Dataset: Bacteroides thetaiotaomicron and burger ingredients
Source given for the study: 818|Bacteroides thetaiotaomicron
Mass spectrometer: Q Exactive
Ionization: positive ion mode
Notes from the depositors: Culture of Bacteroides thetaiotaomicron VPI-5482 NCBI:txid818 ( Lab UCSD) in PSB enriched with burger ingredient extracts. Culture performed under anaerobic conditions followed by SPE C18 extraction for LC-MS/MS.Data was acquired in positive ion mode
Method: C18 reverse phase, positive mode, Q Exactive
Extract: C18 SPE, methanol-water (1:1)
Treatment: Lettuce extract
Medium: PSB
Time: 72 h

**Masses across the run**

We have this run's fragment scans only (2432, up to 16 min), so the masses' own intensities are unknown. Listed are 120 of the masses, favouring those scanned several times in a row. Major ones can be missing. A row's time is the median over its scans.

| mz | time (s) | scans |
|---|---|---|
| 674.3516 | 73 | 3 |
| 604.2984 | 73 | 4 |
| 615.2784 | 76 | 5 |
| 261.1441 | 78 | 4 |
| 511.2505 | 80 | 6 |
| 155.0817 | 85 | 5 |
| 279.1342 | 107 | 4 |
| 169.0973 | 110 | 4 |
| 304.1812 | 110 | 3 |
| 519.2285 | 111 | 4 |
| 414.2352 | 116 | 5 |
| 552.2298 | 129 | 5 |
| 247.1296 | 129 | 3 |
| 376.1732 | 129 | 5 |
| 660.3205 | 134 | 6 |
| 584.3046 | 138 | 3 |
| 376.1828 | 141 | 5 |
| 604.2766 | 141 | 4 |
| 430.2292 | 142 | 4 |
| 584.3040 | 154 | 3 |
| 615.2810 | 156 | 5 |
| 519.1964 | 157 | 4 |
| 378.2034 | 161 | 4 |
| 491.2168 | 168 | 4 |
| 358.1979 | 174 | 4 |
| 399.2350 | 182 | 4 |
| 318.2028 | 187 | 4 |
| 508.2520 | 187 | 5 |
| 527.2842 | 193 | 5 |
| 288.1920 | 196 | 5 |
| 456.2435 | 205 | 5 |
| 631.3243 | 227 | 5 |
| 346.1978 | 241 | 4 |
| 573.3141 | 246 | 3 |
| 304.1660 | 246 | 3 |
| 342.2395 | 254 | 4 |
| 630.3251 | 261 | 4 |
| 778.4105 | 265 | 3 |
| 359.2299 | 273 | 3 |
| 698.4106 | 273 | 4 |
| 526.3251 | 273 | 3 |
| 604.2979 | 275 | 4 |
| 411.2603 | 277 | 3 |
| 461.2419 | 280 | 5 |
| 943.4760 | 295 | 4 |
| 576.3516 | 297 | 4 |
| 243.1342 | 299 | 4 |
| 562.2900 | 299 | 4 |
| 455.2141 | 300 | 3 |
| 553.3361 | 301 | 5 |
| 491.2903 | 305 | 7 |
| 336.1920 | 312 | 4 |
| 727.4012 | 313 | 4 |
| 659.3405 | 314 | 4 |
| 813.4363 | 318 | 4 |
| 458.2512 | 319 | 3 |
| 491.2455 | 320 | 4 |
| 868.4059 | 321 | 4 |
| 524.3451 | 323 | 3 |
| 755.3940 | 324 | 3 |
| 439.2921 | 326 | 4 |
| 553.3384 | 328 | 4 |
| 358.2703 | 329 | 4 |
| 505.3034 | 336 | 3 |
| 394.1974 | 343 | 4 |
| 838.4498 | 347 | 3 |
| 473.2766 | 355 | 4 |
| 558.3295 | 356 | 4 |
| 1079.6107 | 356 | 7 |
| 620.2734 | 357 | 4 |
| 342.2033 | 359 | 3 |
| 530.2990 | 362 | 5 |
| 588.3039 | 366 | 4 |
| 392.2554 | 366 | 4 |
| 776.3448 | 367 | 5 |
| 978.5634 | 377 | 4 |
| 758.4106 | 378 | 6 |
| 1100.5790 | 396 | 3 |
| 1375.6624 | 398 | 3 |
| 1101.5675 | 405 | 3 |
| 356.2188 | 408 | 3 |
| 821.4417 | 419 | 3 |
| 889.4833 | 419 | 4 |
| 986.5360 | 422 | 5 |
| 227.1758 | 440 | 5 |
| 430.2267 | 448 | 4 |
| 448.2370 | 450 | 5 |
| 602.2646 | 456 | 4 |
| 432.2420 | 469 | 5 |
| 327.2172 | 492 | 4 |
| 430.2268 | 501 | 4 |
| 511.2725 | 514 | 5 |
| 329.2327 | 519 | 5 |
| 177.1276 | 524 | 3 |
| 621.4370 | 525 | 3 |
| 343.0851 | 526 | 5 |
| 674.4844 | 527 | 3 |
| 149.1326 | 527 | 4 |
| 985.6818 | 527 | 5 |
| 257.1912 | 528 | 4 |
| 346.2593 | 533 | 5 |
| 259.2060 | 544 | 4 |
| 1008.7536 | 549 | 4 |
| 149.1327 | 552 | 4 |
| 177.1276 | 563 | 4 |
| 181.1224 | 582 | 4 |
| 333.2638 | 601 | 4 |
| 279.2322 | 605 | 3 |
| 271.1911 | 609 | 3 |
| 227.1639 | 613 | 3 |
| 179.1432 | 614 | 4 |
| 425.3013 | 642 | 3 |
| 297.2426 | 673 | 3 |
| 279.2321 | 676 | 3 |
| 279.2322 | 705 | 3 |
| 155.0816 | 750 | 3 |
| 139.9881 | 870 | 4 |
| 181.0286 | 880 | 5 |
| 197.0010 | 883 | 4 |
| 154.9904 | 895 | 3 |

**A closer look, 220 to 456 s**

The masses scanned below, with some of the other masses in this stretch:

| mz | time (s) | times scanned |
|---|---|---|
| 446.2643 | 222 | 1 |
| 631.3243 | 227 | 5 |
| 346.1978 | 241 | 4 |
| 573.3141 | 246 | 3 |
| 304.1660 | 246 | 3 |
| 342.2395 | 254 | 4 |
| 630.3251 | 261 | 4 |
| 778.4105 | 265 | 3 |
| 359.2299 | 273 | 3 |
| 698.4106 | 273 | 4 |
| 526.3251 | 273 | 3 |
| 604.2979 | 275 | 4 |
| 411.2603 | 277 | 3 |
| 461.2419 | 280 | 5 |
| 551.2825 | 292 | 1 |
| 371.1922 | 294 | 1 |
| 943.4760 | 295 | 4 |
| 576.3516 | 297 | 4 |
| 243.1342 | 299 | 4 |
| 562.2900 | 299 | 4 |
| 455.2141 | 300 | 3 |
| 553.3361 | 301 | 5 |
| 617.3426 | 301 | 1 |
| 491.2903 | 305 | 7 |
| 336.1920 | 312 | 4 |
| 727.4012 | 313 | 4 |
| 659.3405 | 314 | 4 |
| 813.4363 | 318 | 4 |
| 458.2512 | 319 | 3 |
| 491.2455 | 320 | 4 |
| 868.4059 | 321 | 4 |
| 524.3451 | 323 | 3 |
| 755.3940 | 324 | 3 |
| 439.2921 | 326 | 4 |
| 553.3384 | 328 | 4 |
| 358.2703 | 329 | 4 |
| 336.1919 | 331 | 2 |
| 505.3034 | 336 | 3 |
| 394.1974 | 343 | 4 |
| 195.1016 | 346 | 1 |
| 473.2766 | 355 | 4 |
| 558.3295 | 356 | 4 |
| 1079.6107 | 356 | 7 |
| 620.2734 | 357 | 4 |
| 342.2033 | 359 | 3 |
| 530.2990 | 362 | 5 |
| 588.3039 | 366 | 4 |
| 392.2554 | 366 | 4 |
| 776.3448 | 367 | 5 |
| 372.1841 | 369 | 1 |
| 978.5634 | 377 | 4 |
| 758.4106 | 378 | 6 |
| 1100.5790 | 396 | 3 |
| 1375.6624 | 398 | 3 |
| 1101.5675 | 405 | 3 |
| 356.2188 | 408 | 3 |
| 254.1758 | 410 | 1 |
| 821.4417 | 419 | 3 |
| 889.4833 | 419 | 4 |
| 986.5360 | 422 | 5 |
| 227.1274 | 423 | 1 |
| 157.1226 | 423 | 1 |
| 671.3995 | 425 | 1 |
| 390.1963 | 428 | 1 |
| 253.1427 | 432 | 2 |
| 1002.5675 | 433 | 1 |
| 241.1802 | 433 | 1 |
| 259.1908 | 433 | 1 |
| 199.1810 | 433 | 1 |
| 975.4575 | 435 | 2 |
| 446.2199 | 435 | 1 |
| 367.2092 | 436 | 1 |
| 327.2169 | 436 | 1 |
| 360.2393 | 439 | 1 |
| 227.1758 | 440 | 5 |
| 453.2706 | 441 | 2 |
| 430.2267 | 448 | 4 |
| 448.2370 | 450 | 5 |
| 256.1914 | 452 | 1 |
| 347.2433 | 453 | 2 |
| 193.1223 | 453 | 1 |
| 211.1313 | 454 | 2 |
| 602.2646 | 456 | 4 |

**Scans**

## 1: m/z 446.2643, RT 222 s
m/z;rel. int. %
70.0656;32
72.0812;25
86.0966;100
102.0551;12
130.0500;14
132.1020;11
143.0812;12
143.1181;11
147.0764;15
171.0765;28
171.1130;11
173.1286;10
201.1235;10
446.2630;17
Low-mass fragments fit 173.1286 C8H17N2O2+, 171.1130 C8H15N2O2+, 171.0765 C7H11N2O3+, 147.0764 C5H11N2O3+, 143.1181 C7H15N2O+, 143.0812 C6H11N2O2+, 132.1020 C6H14NO2+, 130.0500 C5H8NO3+, 102.0551 C4H8NO2+, 86.0966 C5H12N+, 72.0812 C4H10N+, 70.0656 C4H8N+. Often a marker: 86.0966 (leucine or isoleucine immonium), 70.0656 (proline immonium); isomers are possible. Tentative formulas, best first: C24H36N3O5+, score 0.40. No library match.

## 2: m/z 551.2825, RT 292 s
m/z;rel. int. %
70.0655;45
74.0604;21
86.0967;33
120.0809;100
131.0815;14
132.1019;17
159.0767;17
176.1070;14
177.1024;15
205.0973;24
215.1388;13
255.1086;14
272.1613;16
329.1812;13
C25H39N6O8+; most likely C25H38N6O8 as [M+H]+. No structure assigned. Confidence 0.98.
Chance of each structure for C25H38N6O8 [M+H]+: 15% CC(C)CC(NC(=O)C(NC(=O)CNC(=O)CNC(=O)CNC(=O)C(N)Cc1ccccc1)C(C)O)C(=O)O (in silico); 85% none of these
Annotated peaks: m/z 70.0655 C4H8N+; m/z 74.0604 C3H8NO+; m/z 86.0967 C5H12N+; m/z 120.0809 C8H10N+; m/z 131.0815 C5H11N2O2+; m/z 132.1019 C6H14NO2+; m/z 159.0767 C6H11N2O3+; m/z 176.1070 C11H14NO+; m/z 177.1024 C10H13N2O+; m/z 205.0973 C11H13N2O2+; m/z 215.1388 C10H19N2O3+; m/z 272.1613 C12H22N3O4+; m/z 329.1812 C14H25N4O5+

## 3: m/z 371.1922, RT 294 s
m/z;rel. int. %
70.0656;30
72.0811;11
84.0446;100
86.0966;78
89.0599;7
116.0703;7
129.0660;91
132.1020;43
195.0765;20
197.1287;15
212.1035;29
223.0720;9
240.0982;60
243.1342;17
C16H27N4O6+; most likely C16H26N4O6 as [M+H]+. No structure assigned. Confidence 0.81.
Chance of each structure for C16H26N4O6 [M+H]+: 9% CC(C)CC(NC(=O)C(CCC(N)=O)NC(=O)C1CCC(=O)N1)C(=O)O (in silico); 3% CCC(C)C(NC(=O)C(CCC(N)=O)NC(=O)C1CCC(=O)N1)C(=O)O (in silico); 88% none of these
Annotated peaks: m/z 70.0656 C4H8N+; m/z 72.0811 C4H10N+; m/z 84.0446 C4H6NO+; m/z 86.0966 C5H12N+; m/z 89.0599 C4H9O2+; m/z 116.0703 C5H10NO2+; m/z 129.0660 C5H9N2O2+; m/z 132.1020 C6H14NO2+; m/z 195.0765 C9H11N2O3+; m/z 197.1287 C10H17N2O2+; m/z 212.1035 C9H14N3O3+; m/z 223.0720 C10H11N2O4+; m/z 240.0982 C10H14N3O4+; m/z 243.1342 C11H19N2O4+

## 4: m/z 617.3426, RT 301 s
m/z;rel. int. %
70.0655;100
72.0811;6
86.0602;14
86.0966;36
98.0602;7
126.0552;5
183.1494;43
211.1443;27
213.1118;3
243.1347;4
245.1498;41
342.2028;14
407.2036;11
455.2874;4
C28H49N4O11+; most likely C28H48N4O11 as [M+H]+. No structure assigned. Confidence 0.93.
Annotated peaks: m/z 70.0655 C4H8N+; m/z 72.0811 C4H10N+; m/z 86.0602 C4H8NO+; m/z 86.0966 C5H12N+; m/z 98.0602 C5H8NO+; m/z 126.0552 C6H8NO2+; m/z 183.1494 C10H19N2O+; m/z 211.1443 C11H19N2O2+; m/z 243.1347 C11H19N2O4+; m/z 245.1498 C11H21N2O4+; m/z 342.2028 C16H28N3O5+; m/z 407.2036 C17H31N2O9+; m/z 455.2874 C22H39N4O6+

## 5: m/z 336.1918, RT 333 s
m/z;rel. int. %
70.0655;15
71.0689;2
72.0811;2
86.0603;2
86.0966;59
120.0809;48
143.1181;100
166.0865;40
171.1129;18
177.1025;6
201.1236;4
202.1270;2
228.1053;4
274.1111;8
C17H26N3O4+; most likely C17H25N3O4 as [M+H]+. No structure assigned. Confidence 0.98.
Chance of each structure for C17H25N3O4 [M+H]+: 20% Gly-Leu-Phe, CC(C)CC(NC(=O)CN)C(=O)NC(Cc1ccccc1)C(=O)O; 5% Leu-Gly-Phe, CC(C)CC(N)C(=O)NCC(=O)NC(Cc1ccccc1)C(=O)O; 4% Val-Ala-Phe, CC(NC(=O)C(N)C(C)C)C(=O)NC(Cc1ccccc1)C(=O)O; 71% none of these
Annotated peaks: m/z 70.0655 C4H8N+; m/z 86.0966 C5H12N+; m/z 120.0809 C8H10N+; m/z 143.1181 C7H15N2O+; m/z 166.0865 C9H12NO2+; m/z 171.1129 C8H15N2O2+; m/z 177.1025 C10H13N2O+

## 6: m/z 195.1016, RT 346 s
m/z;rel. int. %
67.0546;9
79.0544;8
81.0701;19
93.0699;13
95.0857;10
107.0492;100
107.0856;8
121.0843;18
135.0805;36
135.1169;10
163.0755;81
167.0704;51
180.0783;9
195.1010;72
Ion formula C11H15O3+; adduct and structure open. Confidence 1.00.
Annotated peaks: m/z 67.0546 C5H7+; m/z 79.0544 C6H7+; m/z 81.0701 C6H9+; m/z 93.0699 C7H9+; m/z 95.0857 C7H11+; m/z 107.0492 C7H7O+; m/z 107.0856 C8H11+; m/z 135.0805 C9H11O+; m/z 163.0755 C10H11O2+; m/z 167.0704 C9H11O3+; m/z 195.1010 precursor

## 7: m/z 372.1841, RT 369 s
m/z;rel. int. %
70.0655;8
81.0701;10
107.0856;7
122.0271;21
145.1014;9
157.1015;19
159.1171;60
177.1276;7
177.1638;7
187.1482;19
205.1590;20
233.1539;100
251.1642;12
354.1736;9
Ion formula C18H30NO5S+; adduct and structure open. Confidence 1.00.
Annotated peaks: m/z 70.0655 C4H8N+; m/z 81.0701 C6H9+; m/z 107.0856 C8H11+; m/z 122.0271 C3H8NO2S+; m/z 145.1014 C11H13+; m/z 157.1015 C12H13+; m/z 159.1171 C12H15+; m/z 177.1276 C12H17O+; m/z 177.1638 C13H21+; m/z 187.1482 C14H19+; m/z 205.1590 C14H21O+; m/z 233.1539 C15H21O2+; m/z 251.1642 C15H23O3+; m/z 354.1736 C18H28NO4S+

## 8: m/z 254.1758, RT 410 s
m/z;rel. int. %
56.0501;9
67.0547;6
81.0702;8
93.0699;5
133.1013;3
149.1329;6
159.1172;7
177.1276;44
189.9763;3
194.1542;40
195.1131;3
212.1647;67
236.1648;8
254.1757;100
Ion formula C14H24NO3+; adduct and structure open. Confidence 0.99.
Annotated peaks: m/z 56.0501 C3H6N+; m/z 67.0547 C5H7+; m/z 81.0702 C6H9+; m/z 93.0699 C7H9+; m/z 133.1013 C10H13+; m/z 149.1329 C11H17+; m/z 159.1172 C12H15+; m/z 177.1276 C12H17O+; m/z 194.1542 C12H20NO+; m/z 212.1647 C12H22NO2+; m/z 236.1648 C14H22NO2+; m/z 254.1757 precursor

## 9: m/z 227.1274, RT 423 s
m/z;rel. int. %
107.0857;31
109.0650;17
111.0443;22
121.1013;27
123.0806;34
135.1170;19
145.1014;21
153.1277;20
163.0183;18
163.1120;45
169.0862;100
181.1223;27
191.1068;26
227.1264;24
Neutral losses: 2 H2O to 191.1068, CH2O2 to 181.1223, CH2O2 + H2O to 163.1120, C2H2O3 to 153.1277. Low-mass fragments fit 163.1120 C11H15O+, 153.1277 C10H17O+, 135.1170 C10H15+, 123.0806 C8H11O+, 121.1013 C9H13+, 111.0443 C6H7O2+, 109.0650 C7H9O+, 107.0857 C8H11+. No formula scored well. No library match.

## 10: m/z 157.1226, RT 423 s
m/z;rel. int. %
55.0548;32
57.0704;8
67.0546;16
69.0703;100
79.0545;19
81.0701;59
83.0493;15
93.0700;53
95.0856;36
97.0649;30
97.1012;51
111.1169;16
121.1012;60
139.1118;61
[M+H]+ of C9H16O2; a weak lead is Delta-nonalactone, CCCCC1CCCC(=O)O1 or something close to it. Confidence 0.50.
Chance of each structure for C9H16O2 [M+H]+: 28% Delta-nonalactone, CCCCC1CCCC(=O)O1; 14% -Nonanolactone, CCCCCC1CCC(=O)O1; 5% 3-Methyl-4-octanolide, CCCCC1OC(=O)CC1C; 3% 4-Hydroxynonenal, CCCCCC(O)C=CC=O; 50% none of these
Annotated peaks: m/z 55.0548 C4H7+; m/z 57.0704 C4H9+; m/z 67.0546 C5H7+; m/z 69.0703 C5H9+; m/z 79.0545 C6H7+; m/z 81.0701 C6H9+; m/z 83.0493 C5H7O+; m/z 93.0700 C7H9+; m/z 95.0856 C7H11+; m/z 97.0649 C6H9O+; m/z 97.1012 C7H13+; m/z 111.1169 C8H15+; m/z 121.1012 C9H13+; m/z 139.1118 C9H15O+

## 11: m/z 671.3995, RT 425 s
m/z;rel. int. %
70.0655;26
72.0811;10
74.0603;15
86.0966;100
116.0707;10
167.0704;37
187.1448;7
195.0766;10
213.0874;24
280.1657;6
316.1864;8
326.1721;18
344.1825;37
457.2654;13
Low-mass fragments fit 116.0707 C5H10NO2+, 86.0966 C5H12N+, 74.0603 C3H8NO+, 72.0811 C4H10N+, 70.0655 C4H8N+. Often a marker: 86.0966 (leucine or isoleucine immonium), 70.0655 (proline immonium); isomers are possible. No formula scored well. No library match.

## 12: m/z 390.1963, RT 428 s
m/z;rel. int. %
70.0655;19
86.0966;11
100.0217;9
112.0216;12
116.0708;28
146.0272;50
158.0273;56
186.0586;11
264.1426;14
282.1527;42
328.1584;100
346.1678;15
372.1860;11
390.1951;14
Neutral losses: H2O to 372.1860. Low-mass fragments fit 116.0708 C5H10NO2+, 86.0966 C5H12N+, 70.0655 C4H8N+. Often a marker: 70.0655 (proline immonium); isomers are possible. No formula scored well. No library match.

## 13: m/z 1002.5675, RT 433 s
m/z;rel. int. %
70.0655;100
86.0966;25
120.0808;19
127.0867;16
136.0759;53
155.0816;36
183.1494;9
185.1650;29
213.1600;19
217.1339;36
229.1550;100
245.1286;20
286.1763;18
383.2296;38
Ion formula probably C52H76N9O11+. Confidence 0.78.
Annotated peaks: m/z 70.0655 C4H8N+; m/z 86.0966 C5H12N+; m/z 120.0808 C8H10N+; m/z 127.0867 C6H11N2O+; m/z 136.0759 C8H10NO+; m/z 155.0816 C7H11N2O2+; m/z 183.1494 C10H19N2O+; m/z 185.1650 C10H21N2O+; m/z 213.1600 C11H21N2O2+; m/z 217.1339 C13H17N2O+; m/z 229.1550 C11H21N2O3+; m/z 245.1286 C14H17N2O2+; m/z 286.1763 C13H24N3O4+

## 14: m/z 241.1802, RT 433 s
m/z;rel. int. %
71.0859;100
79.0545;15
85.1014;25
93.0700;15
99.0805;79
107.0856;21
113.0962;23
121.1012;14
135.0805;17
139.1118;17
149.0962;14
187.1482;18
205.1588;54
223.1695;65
Tentatively the lipid FA 14:2;O (C14H24O3, [M+H]+). Confidence 0.58.
Annotated peaks: m/z 71.0859 C5H11+; m/z 79.0545 C6H7+; m/z 85.1014 C6H13+; m/z 93.0700 C7H9+; m/z 99.0805 C6H11O+; m/z 107.0856 C8H11+; m/z 113.0962 C7H13O+; m/z 121.1012 C9H13+; m/z 139.1118 C9H15O+; m/z 187.1482 C14H19+; m/z 205.1588 C14H21O+; m/z 223.1695 C14H23O2+

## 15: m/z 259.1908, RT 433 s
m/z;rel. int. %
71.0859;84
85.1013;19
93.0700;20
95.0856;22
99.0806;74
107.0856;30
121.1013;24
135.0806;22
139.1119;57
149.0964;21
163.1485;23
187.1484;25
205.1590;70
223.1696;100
Tentatively the lipid FA 14:1;O2 (C14H26O4, [M+H]+). Confidence 0.56.
Annotated peaks: m/z 71.0859 C5H11+; m/z 85.1013 C6H13+; m/z 93.0700 C7H9+; m/z 95.0856 C7H11+; m/z 99.0806 C6H11O+; m/z 107.0856 C8H11+; m/z 121.1013 C9H13+; m/z 135.0806 C9H11O+; m/z 139.1119 C9H15O+; m/z 163.1485 C12H19+; m/z 187.1484 C14H19+; m/z 205.1590 C14H21O+; m/z 223.1696 C14H23O2+

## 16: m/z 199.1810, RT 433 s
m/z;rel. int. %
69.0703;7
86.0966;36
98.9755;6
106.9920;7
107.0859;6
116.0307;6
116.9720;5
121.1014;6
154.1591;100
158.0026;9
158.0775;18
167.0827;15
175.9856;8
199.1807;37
Ion formula probably C11H23N2O+. May be an in-source fragment. Confidence 0.76.
Annotated peaks: m/z 69.0703 C5H9+; m/z 86.0966 C5H12N+; m/z 107.0859 C8H11+; m/z 121.1014 C9H13+; m/z 154.1591 C10H20N+; m/z 199.1807 precursor

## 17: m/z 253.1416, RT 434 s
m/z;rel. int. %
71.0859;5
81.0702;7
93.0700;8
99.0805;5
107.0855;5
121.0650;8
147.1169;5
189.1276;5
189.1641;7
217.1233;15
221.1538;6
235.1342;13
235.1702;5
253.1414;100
Ion formula probably C12H22NaO4+. The call may need more than this one scan. Confidence 0.70.
Annotated peaks: m/z 71.0859 C5H11+; m/z 81.0702 C6H9+; m/z 93.0700 C7H9+; m/z 99.0805 C6H11O+; m/z 107.0855 C8H11+; m/z 121.0650 C8H9O+; m/z 147.1169 C11H15+; m/z 253.1414 precursor

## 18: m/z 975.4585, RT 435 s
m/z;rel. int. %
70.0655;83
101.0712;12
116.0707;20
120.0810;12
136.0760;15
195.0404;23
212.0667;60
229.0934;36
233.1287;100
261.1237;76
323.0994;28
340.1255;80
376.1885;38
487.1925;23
C47H63N10O13+; most likely C47H62N10O13 as [M+H]+. No structure assigned. Confidence 0.86.
Annotated peaks: m/z 70.0655 C4H8N+; m/z 101.0712 C4H9N2O+; m/z 116.0707 C5H10NO2+; m/z 120.0810 C8H10N+; m/z 136.0760 C8H10NO+; m/z 195.0404 C8H7N2O4+; m/z 212.0667 C8H10N3O4+; m/z 229.0934 C8H13N4O4+; m/z 233.1287 C13H17N2O2+; m/z 261.1237 C14H17N2O3+

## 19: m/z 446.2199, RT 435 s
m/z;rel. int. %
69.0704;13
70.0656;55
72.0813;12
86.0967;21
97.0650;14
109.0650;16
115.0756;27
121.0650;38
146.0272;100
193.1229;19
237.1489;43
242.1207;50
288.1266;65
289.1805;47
Low-mass fragments fit 121.0650 C8H9O+, 115.0756 C6H11O2+, 109.0650 C7H9O+, 97.0650 C6H9O+, 86.0967 C5H12N+, 72.0813 C4H10N+, 70.0656 C4H8N+, 69.0704 C5H9+. Often a marker: 86.0967 (leucine or isoleucine immonium), 70.0656 (proline immonium); isomers are possible. Tentative formulas, best first: C21H36NO7S+, score 0.24. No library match.

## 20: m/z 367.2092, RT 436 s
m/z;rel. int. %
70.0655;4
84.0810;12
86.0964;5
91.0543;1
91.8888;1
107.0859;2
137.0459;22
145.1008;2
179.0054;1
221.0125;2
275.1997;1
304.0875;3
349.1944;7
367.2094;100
Low-mass fragments fit 145.1008 C11H13+, 137.0459 C5H5N4O+, 107.0859 C8H11+, 91.0543 C7H7+, 86.0964 C5H12N+, 84.0810 C5H10N+, 70.0655 C4H8N+. Often a marker: 86.0964 (leucine or isoleucine immonium), 84.0810 (lysine or pipecolate immonium), 70.0655 (proline immonium); isomers are possible. No formula scored well. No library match.

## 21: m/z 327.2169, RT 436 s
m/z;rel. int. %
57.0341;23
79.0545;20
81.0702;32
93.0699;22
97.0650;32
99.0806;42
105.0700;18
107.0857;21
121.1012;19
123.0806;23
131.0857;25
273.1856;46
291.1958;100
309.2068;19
Neutral losses: H2O to 309.2068, 2 H2O to 291.1958, 3 H2O to 273.1856. Low-mass fragments fit 123.0806 C8H11O+, 121.1012 C9H13+, 107.0857 C8H11+, 105.0700 C8H9+, 99.0806 C6H11O+, 97.0650 C6H9O+, 93.0699 C7H9+, 81.0702 C6H9+, 79.0545 C6H7+, 57.0341 C3H5O+. No formula scored well. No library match.

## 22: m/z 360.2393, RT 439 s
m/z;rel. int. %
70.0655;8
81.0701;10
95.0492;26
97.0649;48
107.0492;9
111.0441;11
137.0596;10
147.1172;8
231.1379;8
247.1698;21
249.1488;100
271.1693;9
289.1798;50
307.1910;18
Tentative formulas, best first: C18H34NO6+, score 0.55. If C18H34NO6+: peaks explained: 307.1910 C18H27O4+, 289.1798 C18H25O3+, 271.1693 C18H23O2+, 249.1488 C15H21O3+, 247.1698 C16H23O2+, 231.1379 C15H19O2+, 147.1172 C11H15+, 137.0596 C8H9O2+, 111.0441 C6H7O2+, 107.0492 C7H7O+, 97.0649 C6H9O+, 95.0492 C6H7O+, 81.0701 C6H9+. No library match.

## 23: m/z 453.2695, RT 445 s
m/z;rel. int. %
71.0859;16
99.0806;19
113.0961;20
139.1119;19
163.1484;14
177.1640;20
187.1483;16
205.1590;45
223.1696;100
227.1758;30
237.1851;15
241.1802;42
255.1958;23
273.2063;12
Neutral losses: C6H12O6 to 273.2063. Low-mass fragments fit 163.1484 C12H19+, 139.1119 C9H15O+, 113.0961 C7H13O+, 99.0806 C6H11O+, 71.0859 C5H11+. No formula scored well. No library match.

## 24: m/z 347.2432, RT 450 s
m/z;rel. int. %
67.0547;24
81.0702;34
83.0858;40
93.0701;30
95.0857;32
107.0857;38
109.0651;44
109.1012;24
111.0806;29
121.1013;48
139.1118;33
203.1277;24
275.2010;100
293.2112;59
Tentatively the lipid FA 18:1;O4 (C18H34O6, [M+H]+). Confidence 0.69.
Annotated peaks: m/z 67.0547 C5H7+; m/z 81.0702 C6H9+; m/z 83.0858 C6H11+; m/z 93.0701 C7H9+; m/z 95.0857 C7H11+; m/z 107.0857 C8H11+; m/z 109.0651 C7H9O+; m/z 109.1012 C8H13+; m/z 111.0806 C7H11O+; m/z 121.1013 C9H13+; m/z 139.1118 C9H15O+; m/z 203.1277 C10H19O4+; m/z 275.2010 C18H27O2+; m/z 293.2112 C18H29O3+

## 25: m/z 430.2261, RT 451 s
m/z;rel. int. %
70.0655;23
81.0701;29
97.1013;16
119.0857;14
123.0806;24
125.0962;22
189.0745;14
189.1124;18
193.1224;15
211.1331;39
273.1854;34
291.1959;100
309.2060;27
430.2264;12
C21H36NO6S+; most likely C21H35NO6S as [M+H]+. No structure assigned. Confidence 0.80.
Annotated peaks: m/z 70.0655 C4H8N+; m/z 81.0701 C6H9+; m/z 97.1013 C7H13+; m/z 119.0857 C9H11+; m/z 123.0806 C8H11O+; m/z 125.0962 C8H13O+; m/z 189.1124 C9H17O4+; m/z 193.1224 C12H17O2+; m/z 211.1331 C12H19O3+; m/z 273.1854 C18H25O2+; m/z 291.1959 C18H27O3+; m/z 309.2060 C18H29O4+; m/z 430.2264 precursor

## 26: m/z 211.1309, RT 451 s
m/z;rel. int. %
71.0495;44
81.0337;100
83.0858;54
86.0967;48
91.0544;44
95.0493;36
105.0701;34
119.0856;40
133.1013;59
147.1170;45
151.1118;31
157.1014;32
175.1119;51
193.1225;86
Low-mass fragments fit 151.1118 C10H15O+, 86.0967 C5H12N+, 83.0858 C6H11+, 71.0495 C4H7O+. Often a marker: 86.0967 (leucine or isoleucine immonium); isomers are possible. No formula scored well. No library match.

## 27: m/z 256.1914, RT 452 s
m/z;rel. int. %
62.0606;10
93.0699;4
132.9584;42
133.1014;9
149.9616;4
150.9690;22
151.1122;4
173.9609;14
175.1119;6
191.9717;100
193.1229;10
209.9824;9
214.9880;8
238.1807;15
Neutral losses: H2O to 238.1807. Low-mass fragments fit 62.0606 C2H8NO+. No formula scored well. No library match.

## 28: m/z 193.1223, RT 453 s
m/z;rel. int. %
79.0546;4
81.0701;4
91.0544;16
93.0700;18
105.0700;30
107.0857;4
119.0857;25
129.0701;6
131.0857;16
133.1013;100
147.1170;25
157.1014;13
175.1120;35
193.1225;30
Ion formula C12H17O2+; adduct and structure open. Confidence 1.00.
Annotated peaks: m/z 81.0701 C6H9+; m/z 91.0544 C7H7+; m/z 93.0700 C7H9+; m/z 105.0700 C8H9+; m/z 107.0857 C8H11+; m/z 119.0857 C9H11+; m/z 129.0701 C10H9+; m/z 131.0857 C10H11+; m/z 133.1013 C10H13+; m/z 147.1170 C11H15+; m/z 157.1014 C12H13+; m/z 175.1120 C12H15O+; m/z 193.1225 precursor

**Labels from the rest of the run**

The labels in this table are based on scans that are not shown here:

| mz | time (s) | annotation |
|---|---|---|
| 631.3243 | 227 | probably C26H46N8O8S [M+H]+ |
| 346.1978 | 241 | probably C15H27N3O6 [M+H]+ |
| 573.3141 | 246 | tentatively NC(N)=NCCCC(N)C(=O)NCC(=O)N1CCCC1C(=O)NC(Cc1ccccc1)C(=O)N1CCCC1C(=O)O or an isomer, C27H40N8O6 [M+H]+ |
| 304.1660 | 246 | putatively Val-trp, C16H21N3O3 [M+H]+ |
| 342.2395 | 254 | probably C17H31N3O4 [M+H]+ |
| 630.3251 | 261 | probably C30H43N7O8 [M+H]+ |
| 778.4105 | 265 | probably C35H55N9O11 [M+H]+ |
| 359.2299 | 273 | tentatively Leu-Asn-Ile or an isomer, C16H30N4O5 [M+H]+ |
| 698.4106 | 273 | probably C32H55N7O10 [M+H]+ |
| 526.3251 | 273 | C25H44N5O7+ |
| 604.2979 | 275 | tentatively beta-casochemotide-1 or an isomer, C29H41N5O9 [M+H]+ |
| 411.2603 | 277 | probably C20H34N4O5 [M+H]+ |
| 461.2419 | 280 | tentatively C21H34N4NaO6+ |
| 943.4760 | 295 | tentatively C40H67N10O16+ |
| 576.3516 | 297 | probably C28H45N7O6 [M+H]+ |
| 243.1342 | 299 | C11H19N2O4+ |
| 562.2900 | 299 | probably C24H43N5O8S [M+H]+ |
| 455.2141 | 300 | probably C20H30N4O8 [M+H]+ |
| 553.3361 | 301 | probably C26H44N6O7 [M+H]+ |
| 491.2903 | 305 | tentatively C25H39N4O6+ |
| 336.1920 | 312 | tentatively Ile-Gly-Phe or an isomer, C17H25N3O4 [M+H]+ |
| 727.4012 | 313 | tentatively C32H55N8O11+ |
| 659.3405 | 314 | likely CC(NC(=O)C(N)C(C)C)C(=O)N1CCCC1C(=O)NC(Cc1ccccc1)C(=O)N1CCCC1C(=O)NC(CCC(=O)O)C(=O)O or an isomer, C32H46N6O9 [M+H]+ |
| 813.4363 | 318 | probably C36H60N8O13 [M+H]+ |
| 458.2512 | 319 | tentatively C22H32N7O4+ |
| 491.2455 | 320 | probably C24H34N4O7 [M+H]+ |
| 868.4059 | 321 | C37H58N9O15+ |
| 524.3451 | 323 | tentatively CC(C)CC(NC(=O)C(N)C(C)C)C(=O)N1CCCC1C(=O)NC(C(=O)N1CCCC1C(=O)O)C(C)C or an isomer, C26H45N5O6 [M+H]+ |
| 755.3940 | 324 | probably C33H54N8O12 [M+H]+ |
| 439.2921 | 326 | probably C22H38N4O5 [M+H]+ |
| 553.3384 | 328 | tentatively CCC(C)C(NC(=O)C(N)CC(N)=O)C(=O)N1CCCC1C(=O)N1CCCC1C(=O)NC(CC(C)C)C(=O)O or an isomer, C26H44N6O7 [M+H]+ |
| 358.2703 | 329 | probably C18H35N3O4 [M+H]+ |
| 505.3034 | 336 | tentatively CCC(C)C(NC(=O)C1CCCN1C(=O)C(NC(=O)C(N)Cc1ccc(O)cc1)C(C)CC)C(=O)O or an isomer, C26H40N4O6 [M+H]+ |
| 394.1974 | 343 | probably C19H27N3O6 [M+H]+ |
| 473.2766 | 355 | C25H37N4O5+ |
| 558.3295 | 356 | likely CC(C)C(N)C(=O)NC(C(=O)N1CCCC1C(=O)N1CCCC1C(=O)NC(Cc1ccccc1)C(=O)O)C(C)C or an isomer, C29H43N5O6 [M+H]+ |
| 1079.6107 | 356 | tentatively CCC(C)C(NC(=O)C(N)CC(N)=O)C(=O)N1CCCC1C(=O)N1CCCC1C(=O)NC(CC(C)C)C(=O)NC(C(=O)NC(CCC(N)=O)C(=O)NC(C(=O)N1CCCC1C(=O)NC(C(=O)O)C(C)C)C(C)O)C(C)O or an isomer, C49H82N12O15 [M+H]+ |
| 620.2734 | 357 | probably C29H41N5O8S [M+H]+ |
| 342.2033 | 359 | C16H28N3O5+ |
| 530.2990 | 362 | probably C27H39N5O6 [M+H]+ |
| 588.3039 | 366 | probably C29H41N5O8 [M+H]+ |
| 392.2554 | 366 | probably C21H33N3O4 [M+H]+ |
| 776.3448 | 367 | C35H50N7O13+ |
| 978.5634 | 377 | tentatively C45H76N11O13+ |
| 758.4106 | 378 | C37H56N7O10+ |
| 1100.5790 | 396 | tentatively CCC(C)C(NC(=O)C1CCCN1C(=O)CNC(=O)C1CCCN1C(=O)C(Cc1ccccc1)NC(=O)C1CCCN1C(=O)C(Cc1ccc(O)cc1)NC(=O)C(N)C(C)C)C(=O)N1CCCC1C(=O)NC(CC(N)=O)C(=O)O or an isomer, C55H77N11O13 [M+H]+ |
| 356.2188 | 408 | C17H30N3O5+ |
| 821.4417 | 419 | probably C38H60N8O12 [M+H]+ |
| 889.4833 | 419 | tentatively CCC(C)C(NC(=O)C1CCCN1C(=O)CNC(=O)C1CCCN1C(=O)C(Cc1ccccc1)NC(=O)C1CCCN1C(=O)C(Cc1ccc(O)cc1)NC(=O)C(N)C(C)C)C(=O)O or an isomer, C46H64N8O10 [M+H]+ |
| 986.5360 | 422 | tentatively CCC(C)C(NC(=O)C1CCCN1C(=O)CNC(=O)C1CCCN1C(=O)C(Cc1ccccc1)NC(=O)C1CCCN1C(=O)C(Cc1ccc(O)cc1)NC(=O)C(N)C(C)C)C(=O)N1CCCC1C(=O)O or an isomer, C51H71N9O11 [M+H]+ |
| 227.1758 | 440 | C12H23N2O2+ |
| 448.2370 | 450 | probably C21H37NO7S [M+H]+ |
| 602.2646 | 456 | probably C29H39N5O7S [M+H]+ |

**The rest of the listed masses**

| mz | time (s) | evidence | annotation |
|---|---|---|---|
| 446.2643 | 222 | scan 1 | unknown |
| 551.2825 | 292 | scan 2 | probably C25H38N6O8 [M+H]+ |
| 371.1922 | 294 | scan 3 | probably C16H26N4O6 [M+H]+ |
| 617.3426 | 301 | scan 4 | probably C28H48N4O11 [M+H]+ |
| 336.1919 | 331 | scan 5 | probably C17H25N3O4 [M+H]+ |
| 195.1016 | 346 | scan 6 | C11H15O3+ |
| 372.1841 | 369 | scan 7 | C18H30NO5S+ |
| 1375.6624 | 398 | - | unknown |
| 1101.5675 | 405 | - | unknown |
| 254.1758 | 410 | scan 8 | C14H24NO3+ |
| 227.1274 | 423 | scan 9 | unknown |
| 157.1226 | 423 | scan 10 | tentatively Delta-nonalactone or an isomer, C9H16O2 [M+H]+ |
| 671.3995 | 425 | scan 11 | unknown |
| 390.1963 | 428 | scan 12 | unknown |
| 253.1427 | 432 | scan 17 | tentatively C12H22NaO4+ |
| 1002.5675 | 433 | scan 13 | tentatively C52H76N9O11+ |
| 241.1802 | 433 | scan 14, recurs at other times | tentatively FA 14:2;O, C14H24O3 [M+H]+ (perhaps background, or a peak's tail) |
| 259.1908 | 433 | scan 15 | tentatively FA 14:1;O2, C14H26O4 [M+H]+ |
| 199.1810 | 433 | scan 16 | tentatively C11H23N2O+ |
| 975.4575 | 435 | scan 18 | probably C47H62N10O13 [M+H]+ |
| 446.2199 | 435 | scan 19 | unknown |
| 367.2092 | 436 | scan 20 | unknown |
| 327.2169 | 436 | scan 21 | unknown |
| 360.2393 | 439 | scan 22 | unknown |
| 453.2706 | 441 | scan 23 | unknown |
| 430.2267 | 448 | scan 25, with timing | probably [M+H-H2O]+ of the molecule that gives 448.2370 (C21H37NO7S) |
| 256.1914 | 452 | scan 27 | unknown |
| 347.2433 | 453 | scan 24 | tentatively FA 18:1;O4, C18H34O6 [M+H]+ |
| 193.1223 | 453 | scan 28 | C12H17O2+ |
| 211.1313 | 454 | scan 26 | unknown |

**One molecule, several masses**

- At 450 s, 2 masses probably come from one molecule, C21H37NO7S: 448.2370 [M+H]+ and 430.2267 [M+H-H2O]+.